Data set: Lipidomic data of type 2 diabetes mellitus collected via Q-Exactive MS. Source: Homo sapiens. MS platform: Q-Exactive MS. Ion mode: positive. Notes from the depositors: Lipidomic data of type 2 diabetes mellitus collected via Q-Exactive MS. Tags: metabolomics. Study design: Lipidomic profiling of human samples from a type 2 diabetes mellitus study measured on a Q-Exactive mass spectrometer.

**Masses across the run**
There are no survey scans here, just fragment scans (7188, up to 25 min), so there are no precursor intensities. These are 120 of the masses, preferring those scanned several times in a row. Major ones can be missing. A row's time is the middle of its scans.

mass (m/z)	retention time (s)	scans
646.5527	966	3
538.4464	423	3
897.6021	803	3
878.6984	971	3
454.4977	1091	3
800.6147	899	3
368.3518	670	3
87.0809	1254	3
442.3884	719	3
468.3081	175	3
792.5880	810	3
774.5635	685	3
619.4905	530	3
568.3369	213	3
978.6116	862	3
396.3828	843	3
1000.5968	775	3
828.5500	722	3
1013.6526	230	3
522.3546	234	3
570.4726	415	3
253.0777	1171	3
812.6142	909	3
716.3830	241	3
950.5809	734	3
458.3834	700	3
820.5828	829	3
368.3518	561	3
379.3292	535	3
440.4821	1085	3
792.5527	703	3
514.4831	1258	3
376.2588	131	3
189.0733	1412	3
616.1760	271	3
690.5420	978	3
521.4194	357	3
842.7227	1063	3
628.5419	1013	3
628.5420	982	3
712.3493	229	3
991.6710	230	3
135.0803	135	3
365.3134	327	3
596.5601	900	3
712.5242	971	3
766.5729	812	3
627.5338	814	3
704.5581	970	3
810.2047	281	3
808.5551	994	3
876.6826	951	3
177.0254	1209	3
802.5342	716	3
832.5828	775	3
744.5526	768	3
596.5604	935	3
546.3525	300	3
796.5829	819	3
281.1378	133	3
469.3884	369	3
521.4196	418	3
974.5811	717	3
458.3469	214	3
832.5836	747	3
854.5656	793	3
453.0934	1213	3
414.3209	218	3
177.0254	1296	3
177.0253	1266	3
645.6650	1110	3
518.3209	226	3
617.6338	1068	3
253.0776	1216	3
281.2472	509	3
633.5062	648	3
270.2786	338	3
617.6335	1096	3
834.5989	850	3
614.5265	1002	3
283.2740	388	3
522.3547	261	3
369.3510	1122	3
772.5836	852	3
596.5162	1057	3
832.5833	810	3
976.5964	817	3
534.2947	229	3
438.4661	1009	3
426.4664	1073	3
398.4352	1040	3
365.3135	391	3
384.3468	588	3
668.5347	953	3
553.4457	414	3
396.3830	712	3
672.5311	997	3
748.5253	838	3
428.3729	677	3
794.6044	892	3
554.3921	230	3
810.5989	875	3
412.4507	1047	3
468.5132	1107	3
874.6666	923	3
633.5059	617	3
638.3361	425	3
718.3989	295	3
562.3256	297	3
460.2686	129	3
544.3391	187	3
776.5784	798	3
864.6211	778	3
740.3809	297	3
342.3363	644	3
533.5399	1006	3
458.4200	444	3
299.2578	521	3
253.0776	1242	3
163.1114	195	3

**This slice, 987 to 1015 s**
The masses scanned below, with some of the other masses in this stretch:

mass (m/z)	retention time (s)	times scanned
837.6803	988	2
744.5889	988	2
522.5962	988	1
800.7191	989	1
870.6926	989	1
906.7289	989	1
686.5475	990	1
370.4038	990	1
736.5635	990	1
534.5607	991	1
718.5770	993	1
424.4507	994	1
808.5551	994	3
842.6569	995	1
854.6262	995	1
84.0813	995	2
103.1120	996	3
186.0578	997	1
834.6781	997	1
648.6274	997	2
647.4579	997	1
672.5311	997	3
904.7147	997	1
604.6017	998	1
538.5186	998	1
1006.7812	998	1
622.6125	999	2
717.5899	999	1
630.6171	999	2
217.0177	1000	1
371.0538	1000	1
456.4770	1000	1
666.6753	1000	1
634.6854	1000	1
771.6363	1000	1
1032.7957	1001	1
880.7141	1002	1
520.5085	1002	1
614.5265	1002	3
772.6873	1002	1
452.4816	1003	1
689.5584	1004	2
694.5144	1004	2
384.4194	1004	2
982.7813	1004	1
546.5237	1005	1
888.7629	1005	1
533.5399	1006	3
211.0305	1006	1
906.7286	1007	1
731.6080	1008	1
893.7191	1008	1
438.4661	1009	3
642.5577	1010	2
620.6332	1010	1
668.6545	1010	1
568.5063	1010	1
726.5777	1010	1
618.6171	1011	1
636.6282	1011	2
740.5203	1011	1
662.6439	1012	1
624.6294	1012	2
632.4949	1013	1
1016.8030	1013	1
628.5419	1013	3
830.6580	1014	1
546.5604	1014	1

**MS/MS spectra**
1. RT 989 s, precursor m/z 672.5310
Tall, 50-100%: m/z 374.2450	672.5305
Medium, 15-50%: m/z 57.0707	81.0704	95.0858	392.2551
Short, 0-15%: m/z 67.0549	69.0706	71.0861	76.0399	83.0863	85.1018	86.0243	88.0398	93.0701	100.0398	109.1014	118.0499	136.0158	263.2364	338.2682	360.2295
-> Small ions: 118.0499 C4H8NO3+, 109.1014 C8H13+, 100.0398 C4H6NO2+, 95.0858 C7H11+, 93.0701 C7H9+, 88.0398 C3H6NO2+, 86.0243 C3H4NO2+, 85.1018 C6H13+, 81.0704 C6H9+, 76.0399 C2H6NO2+, 71.0861 C5H11+.

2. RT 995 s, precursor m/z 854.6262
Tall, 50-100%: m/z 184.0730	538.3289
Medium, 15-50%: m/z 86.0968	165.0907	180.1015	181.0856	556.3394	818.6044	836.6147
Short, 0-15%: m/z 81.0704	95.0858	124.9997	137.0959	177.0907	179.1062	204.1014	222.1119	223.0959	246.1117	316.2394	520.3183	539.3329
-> Small ions: 137.0959 C9H13O+, 86.0968 C5H12N+, 81.0704 C6H9+.

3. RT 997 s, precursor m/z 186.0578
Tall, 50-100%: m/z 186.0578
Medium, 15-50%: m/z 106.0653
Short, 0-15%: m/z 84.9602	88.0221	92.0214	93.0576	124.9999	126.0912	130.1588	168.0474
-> Ion formula probably C8H12NO2S+. (p = 0.62).
Annotated peaks:
- 186.0578: precursor
- 168.0474: C8H10NOS+ (H2O lost)
- 126.0912: C7H12NO+ (COS lost)
- 106.0653: C7H8N+ (CH4O2S lost)
- 93.0576: C6H7N+•
- 88.0221: C3H6NS+ (C5H6O2 lost)

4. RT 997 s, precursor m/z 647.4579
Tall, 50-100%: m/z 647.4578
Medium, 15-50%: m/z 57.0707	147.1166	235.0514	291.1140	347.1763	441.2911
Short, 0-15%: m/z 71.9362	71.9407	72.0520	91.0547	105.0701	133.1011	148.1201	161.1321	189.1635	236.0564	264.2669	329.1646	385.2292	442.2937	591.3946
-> [M+H]+ of C42H63O3P; best candidate, uncertain: Irgafos 168, CC(C)(C)c1ccc(OP(Oc2ccc(C(C)(C)C)cc2C(C)(C)C)Oc2ccc(C(C)(C)C)cc2C(C)(C)C)c(C(C)(C)C)c1. (p = 0.50). Class: Benzene and substituted derivatives.
Structure candidates for C42H63O3P [M+H]+, most likely first:
- Irgafos 168, CC(C)(C)c1ccc(OP(Oc2ccc(C(C)(C)C)cc2C(C)(C)C)Oc2ccc(C(C)(C)C)cc2C(C)(C)C)c(C(C)(C)C)c1, p=0.50
- tris(3,5-ditert-butylphenyl) phosphite, CC(C)(C)c1cc(OP(Oc2cc(C(C)(C)C)cc(C(C)(C)C)c2)Oc2cc(C(C)(C)C)cc(C(C)(C)C)c2)cc(C(C)(C)C)c1, p=0.07
- something else, p=0.43
Annotated peaks:
- 647.4578: precursor
- 235.0514: C12H12O3P+
- 189.1635: C14H21+
- 161.1321: C12H17+
- 147.1166: C11H15+
- 133.1011: C10H13+
- 105.0701: C8H9+
- 91.0547: C7H7+
- 57.0707: C4H9+

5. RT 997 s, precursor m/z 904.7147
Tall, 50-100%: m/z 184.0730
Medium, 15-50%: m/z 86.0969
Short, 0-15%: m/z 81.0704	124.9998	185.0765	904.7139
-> Ion C54H99NO7P+, likely [M+H]+ of C54H98NO7P; structure open. (p = 0.88).
Annotated peaks:
- 904.7139: precursor
- 184.0730: C5H15NO4P+
- 124.9998: C2H6O4P+
- 86.0969: C5H12N+

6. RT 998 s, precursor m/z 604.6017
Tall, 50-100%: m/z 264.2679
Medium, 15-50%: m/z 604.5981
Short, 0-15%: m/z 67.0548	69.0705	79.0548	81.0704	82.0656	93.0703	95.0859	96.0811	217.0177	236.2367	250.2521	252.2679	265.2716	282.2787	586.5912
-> Ion formula C40H78NO2+; adduct and structure open.

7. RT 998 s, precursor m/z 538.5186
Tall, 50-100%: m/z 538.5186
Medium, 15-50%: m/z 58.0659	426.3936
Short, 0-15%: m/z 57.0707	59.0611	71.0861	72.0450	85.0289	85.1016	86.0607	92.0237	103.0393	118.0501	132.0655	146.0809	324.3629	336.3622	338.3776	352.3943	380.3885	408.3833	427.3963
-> Small ions: 132.0655 C5H10NO3+, 118.0501 C4H8NO3+, 103.0393 C4H7O3+, 86.0607 C4H8NO+, 72.0450 C3H6NO+, 71.0861 C5H11+.

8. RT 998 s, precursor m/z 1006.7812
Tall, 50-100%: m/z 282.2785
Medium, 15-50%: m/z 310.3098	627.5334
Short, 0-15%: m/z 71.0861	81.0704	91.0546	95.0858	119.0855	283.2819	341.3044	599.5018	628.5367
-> Ion formula C59H109NO9P+; adduct and structure open.

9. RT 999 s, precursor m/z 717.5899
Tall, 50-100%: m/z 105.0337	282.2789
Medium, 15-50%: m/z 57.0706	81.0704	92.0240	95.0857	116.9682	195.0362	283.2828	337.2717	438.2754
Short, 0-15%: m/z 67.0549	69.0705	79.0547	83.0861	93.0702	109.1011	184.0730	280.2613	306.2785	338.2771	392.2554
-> Small ions: 95.0857 C7H11+, 93.0702 C7H9+, 92.0240 C4H2N3+, 83.0861 C6H11+, 81.0704 C6H9+, 79.0547 C6H7+, 69.0705 C5H9+, 67.0549 C5H7+.

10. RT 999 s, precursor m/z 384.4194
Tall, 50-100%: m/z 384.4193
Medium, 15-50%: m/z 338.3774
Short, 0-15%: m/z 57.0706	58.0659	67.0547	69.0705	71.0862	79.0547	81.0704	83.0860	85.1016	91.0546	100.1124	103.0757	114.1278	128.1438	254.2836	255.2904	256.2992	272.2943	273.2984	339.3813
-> Ion formula C25H54NO+; adduct and structure open.

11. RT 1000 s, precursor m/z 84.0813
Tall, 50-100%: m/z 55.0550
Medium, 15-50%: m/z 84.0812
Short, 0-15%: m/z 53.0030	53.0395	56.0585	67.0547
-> Ion formula probably C5H10N+. (p = 0.85).
Annotated peaks:
- 84.0812: precursor
- 67.0547: C5H7+ (NH3 lost)
- 55.0550: C4H7+ (CH3N lost)
- 53.0395: C4H5+ (CH5N lost)

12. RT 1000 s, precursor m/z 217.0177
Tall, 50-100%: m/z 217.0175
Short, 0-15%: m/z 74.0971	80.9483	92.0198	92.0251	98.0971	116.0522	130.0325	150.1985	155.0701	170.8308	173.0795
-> Reads as inorganic or metal-containing ion. This scan alone may not settle the call. (p = 0.78)

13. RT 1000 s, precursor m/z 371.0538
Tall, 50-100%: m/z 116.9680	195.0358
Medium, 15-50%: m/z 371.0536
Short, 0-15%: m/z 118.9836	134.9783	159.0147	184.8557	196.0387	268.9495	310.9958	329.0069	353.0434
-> Reads as metal adduct ion. (p = 0.78)

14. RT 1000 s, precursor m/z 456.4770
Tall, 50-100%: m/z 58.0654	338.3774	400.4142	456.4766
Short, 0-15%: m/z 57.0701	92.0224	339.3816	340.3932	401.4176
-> Ion C29H62NO2+, likely [M]+ of C29H62NO2; structure open.

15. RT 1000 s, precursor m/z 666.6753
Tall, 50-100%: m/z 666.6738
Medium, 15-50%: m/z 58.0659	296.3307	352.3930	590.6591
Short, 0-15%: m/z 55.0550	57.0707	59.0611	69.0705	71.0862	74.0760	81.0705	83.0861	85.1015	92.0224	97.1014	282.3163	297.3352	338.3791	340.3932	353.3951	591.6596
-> Small ions: 97.1014 C7H13+, 85.1015 C6H13+, 83.0861 C6H11+, 81.0705 C6H9+, 71.0862 C5H11+.

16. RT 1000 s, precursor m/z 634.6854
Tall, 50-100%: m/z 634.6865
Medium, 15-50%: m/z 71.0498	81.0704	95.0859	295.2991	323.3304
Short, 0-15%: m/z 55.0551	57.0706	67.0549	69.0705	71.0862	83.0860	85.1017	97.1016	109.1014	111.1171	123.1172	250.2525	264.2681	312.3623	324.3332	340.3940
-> Small ions: 123.1172 C9H15+, 111.1171 C8H15+, 109.1014 C8H13+, 97.1016 C7H13+, 95.0859 C7H11+, 85.1017 C6H13+, 83.0860 C6H11+, 81.0704 C6H9+, 71.0862 C5H11+, 71.0498 C4H7O+, 67.0549 C5H7+.

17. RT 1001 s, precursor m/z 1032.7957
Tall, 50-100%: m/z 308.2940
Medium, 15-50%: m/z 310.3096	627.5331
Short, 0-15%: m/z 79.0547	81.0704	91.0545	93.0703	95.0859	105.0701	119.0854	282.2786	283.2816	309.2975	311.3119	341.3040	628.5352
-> Ion formula probably C61H111NO9P+.

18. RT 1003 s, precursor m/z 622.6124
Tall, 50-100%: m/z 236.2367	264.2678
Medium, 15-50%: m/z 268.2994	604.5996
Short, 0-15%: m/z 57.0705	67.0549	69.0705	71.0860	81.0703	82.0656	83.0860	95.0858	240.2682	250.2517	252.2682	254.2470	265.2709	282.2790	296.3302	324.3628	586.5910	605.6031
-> [M+H]+ of Cer 40:1;O2, C40H79NO3 (rule-based lipid annotation).
Annotated peaks:
- 324.3628: C22H46N+
- 282.2790: C18H36NO+
- 252.2682: C17H34N+
- 240.2682: C16H34N+
- 95.0858: C7H11+
- 83.0860: C6H11+
- 82.0656: C5H8N+
- 81.0703: C6H9+
- 71.0860: C5H11+
- 69.0705: C5H9+
- 67.0549: C5H7+
- 57.0705: C4H9+

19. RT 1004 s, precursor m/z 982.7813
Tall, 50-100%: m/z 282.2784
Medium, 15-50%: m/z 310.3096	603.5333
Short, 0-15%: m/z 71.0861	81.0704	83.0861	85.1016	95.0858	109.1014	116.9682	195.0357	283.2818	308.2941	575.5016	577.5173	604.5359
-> Ion formula probably C57H109NO9P+.

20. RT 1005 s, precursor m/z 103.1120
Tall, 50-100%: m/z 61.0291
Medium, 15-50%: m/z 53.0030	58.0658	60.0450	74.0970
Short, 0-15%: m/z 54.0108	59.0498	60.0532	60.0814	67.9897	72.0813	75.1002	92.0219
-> Small ions: 74.0970 C4H12N+, 72.0813 C4H10N+.

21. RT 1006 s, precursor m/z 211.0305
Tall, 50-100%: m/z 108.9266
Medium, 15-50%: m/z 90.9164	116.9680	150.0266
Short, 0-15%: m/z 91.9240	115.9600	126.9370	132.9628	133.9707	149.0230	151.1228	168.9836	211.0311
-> Reads as inorganic or metal-containing ion. (p = 0.80)

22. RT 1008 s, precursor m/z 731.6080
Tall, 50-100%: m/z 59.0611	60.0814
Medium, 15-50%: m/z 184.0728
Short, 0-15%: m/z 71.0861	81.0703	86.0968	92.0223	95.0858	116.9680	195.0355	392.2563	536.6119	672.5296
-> Ion formula probably C41H84N2O6P+. (p = 0.75).
Annotated peaks:
- 392.2563: C19H39NO5P+
- 184.0728: C5H15NO4P+
- 60.0814: C3H10N+
- 59.0611: C2H7N2+

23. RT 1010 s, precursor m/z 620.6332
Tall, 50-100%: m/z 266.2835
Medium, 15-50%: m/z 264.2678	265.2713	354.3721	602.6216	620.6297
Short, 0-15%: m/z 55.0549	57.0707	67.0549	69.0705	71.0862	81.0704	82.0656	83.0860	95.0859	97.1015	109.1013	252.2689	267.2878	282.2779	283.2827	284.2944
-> Ion formula C41H82NO2+; adduct and structure open.

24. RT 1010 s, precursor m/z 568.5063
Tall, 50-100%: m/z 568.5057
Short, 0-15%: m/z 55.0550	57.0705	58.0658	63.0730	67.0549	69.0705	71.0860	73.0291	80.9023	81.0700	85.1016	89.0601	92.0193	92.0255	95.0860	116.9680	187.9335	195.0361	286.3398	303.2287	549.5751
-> Small ions: 95.0860 C7H11+, 89.0601 C4H9O2+, 85.1016 C6H13+, 81.0700 C6H9+, 73.0291 C3H5O2+, 71.0860 C5H11+, 69.0705 C5H9+, 57.0705 C4H9+.

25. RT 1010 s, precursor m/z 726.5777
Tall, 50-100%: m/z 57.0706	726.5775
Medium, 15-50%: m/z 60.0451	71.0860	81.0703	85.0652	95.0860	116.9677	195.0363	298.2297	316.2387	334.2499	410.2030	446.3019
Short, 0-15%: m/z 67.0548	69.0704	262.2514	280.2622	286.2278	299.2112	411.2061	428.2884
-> Ion formula probably C47H77NNaO3+. This ion alone may not settle the call. (p = 0.52).
Annotated peaks:
- 726.5775: precursor
- 334.2499: C21H34O3+•
- 298.2297: C21H30O+•
- 280.2622: C16H35NNaO+
- 262.2514: C16H33NNa+
- 95.0860: C7H11+
- 85.0652: C5H9O+
- 81.0703: C6H9+
- 71.0860: C5H11+
- 69.0704: C5H9+
- 67.0548: C5H7+
- 60.0451: C2H6NO+
- 57.0706: C4H9+

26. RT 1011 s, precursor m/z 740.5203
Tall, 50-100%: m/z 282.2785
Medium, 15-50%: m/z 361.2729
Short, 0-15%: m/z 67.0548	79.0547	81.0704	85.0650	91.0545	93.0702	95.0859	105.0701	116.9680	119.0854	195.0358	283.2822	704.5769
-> Ion formula C41H75NO8P+; adduct and structure open.

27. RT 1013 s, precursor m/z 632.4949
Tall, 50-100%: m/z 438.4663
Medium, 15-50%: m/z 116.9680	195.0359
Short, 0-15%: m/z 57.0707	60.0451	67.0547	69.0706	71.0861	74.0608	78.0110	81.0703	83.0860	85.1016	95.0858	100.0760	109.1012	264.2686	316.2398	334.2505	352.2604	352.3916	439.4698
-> Small ions: 100.0760 C5H10NO+, 95.0858 C7H11+, 83.0860 C6H11+, 81.0703 C6H9+, 71.0861 C5H11+, 67.0547 C5H7+.

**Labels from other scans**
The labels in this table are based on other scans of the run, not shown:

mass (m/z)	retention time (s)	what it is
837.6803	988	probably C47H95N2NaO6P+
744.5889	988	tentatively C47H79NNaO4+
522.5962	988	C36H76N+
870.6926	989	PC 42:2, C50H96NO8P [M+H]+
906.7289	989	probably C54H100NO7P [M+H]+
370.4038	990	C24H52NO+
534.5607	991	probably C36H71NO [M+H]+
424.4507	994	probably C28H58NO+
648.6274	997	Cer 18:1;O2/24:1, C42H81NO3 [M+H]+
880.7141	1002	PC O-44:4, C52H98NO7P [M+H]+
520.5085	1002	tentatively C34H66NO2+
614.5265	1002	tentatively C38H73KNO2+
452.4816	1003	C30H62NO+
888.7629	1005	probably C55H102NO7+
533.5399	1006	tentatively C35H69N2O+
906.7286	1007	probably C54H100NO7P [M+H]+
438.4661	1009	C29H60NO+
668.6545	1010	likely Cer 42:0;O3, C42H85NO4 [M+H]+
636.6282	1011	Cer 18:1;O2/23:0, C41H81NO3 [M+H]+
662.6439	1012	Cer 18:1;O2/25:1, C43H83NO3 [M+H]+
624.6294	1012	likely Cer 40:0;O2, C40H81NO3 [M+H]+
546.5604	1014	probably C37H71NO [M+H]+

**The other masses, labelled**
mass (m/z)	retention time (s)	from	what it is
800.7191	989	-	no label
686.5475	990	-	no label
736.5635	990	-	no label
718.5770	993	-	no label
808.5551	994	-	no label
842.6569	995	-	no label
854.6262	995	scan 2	no label
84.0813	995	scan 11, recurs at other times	tentatively C5H10N+ (perhaps background, or a peak's tail)
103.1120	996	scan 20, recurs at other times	no label (perhaps background, or a peak's tail)
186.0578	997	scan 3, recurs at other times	tentatively C8H12NO2S+ (perhaps background, or a peak's tail)
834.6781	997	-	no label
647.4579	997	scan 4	tentatively Irgafos 168, C42H63O3P [M+H]+, usually a lab contaminant
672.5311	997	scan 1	no label
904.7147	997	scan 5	probably C54H98NO7P [M+H]+
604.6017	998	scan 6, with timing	probably [M+H-H2O]+ of the molecule that gives 622.6125 (Cer 40:1;O2)
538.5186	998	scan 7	no label
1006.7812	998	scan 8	probably C59H109NO9P+
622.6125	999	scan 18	Cer 40:1;O2, C40H79NO3 [M+H]+
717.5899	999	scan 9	no label
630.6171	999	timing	probably [M+H-H2O]+ of the molecule that gives 648.6274 (Cer 18:1;O2/24:1)
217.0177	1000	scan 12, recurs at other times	probably an inorganic or metal-containing ion (perhaps background, or a peak's tail)
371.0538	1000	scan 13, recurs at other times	probably a metal adduct ion (perhaps background, or a peak's tail)
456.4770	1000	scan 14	probably C29H62NO2 [M]+
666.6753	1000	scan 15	no label
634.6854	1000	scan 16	no label
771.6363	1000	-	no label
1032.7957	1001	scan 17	tentatively C61H111NO9P+
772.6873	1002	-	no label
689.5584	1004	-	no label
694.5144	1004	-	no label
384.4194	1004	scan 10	probably C25H54NO+
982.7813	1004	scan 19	tentatively C57H109NO9P+
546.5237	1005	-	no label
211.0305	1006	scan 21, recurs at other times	probably an inorganic or metal-containing ion (perhaps background, or a peak's tail)
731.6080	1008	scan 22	tentatively C41H84N2O6P+
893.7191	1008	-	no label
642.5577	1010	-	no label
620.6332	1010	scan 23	probably C41H82NO2+
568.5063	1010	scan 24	no label
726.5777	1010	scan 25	tentatively C47H77NNaO3+
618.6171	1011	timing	probably [M+H-H2O]+ of the molecule that gives 636.6282 (Cer 18:1;O2/23:0)
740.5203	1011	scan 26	probably C41H75NO8P+
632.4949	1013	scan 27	no label
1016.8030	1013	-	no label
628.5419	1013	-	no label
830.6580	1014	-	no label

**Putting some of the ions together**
- At 997 s, 2 masses probably come from one molecule, Cer 18:1;O2/24:1 (C42H81NO3): 648.6274 [M+H]+ and 630.6171 [M+H-H2O]+.
- At 999 s, 2 masses probably come from one molecule, Cer 40:1;O2 (C40H79NO3): 622.6125 [M+H]+ and 604.6017 [M+H-H2O]+.
- At 1011 s, 2 masses probably come from one molecule, Cer 18:1;O2/23:0 (C41H81NO3): 636.6282 [M+H]+ and 618.6171 [M+H-H2O]+.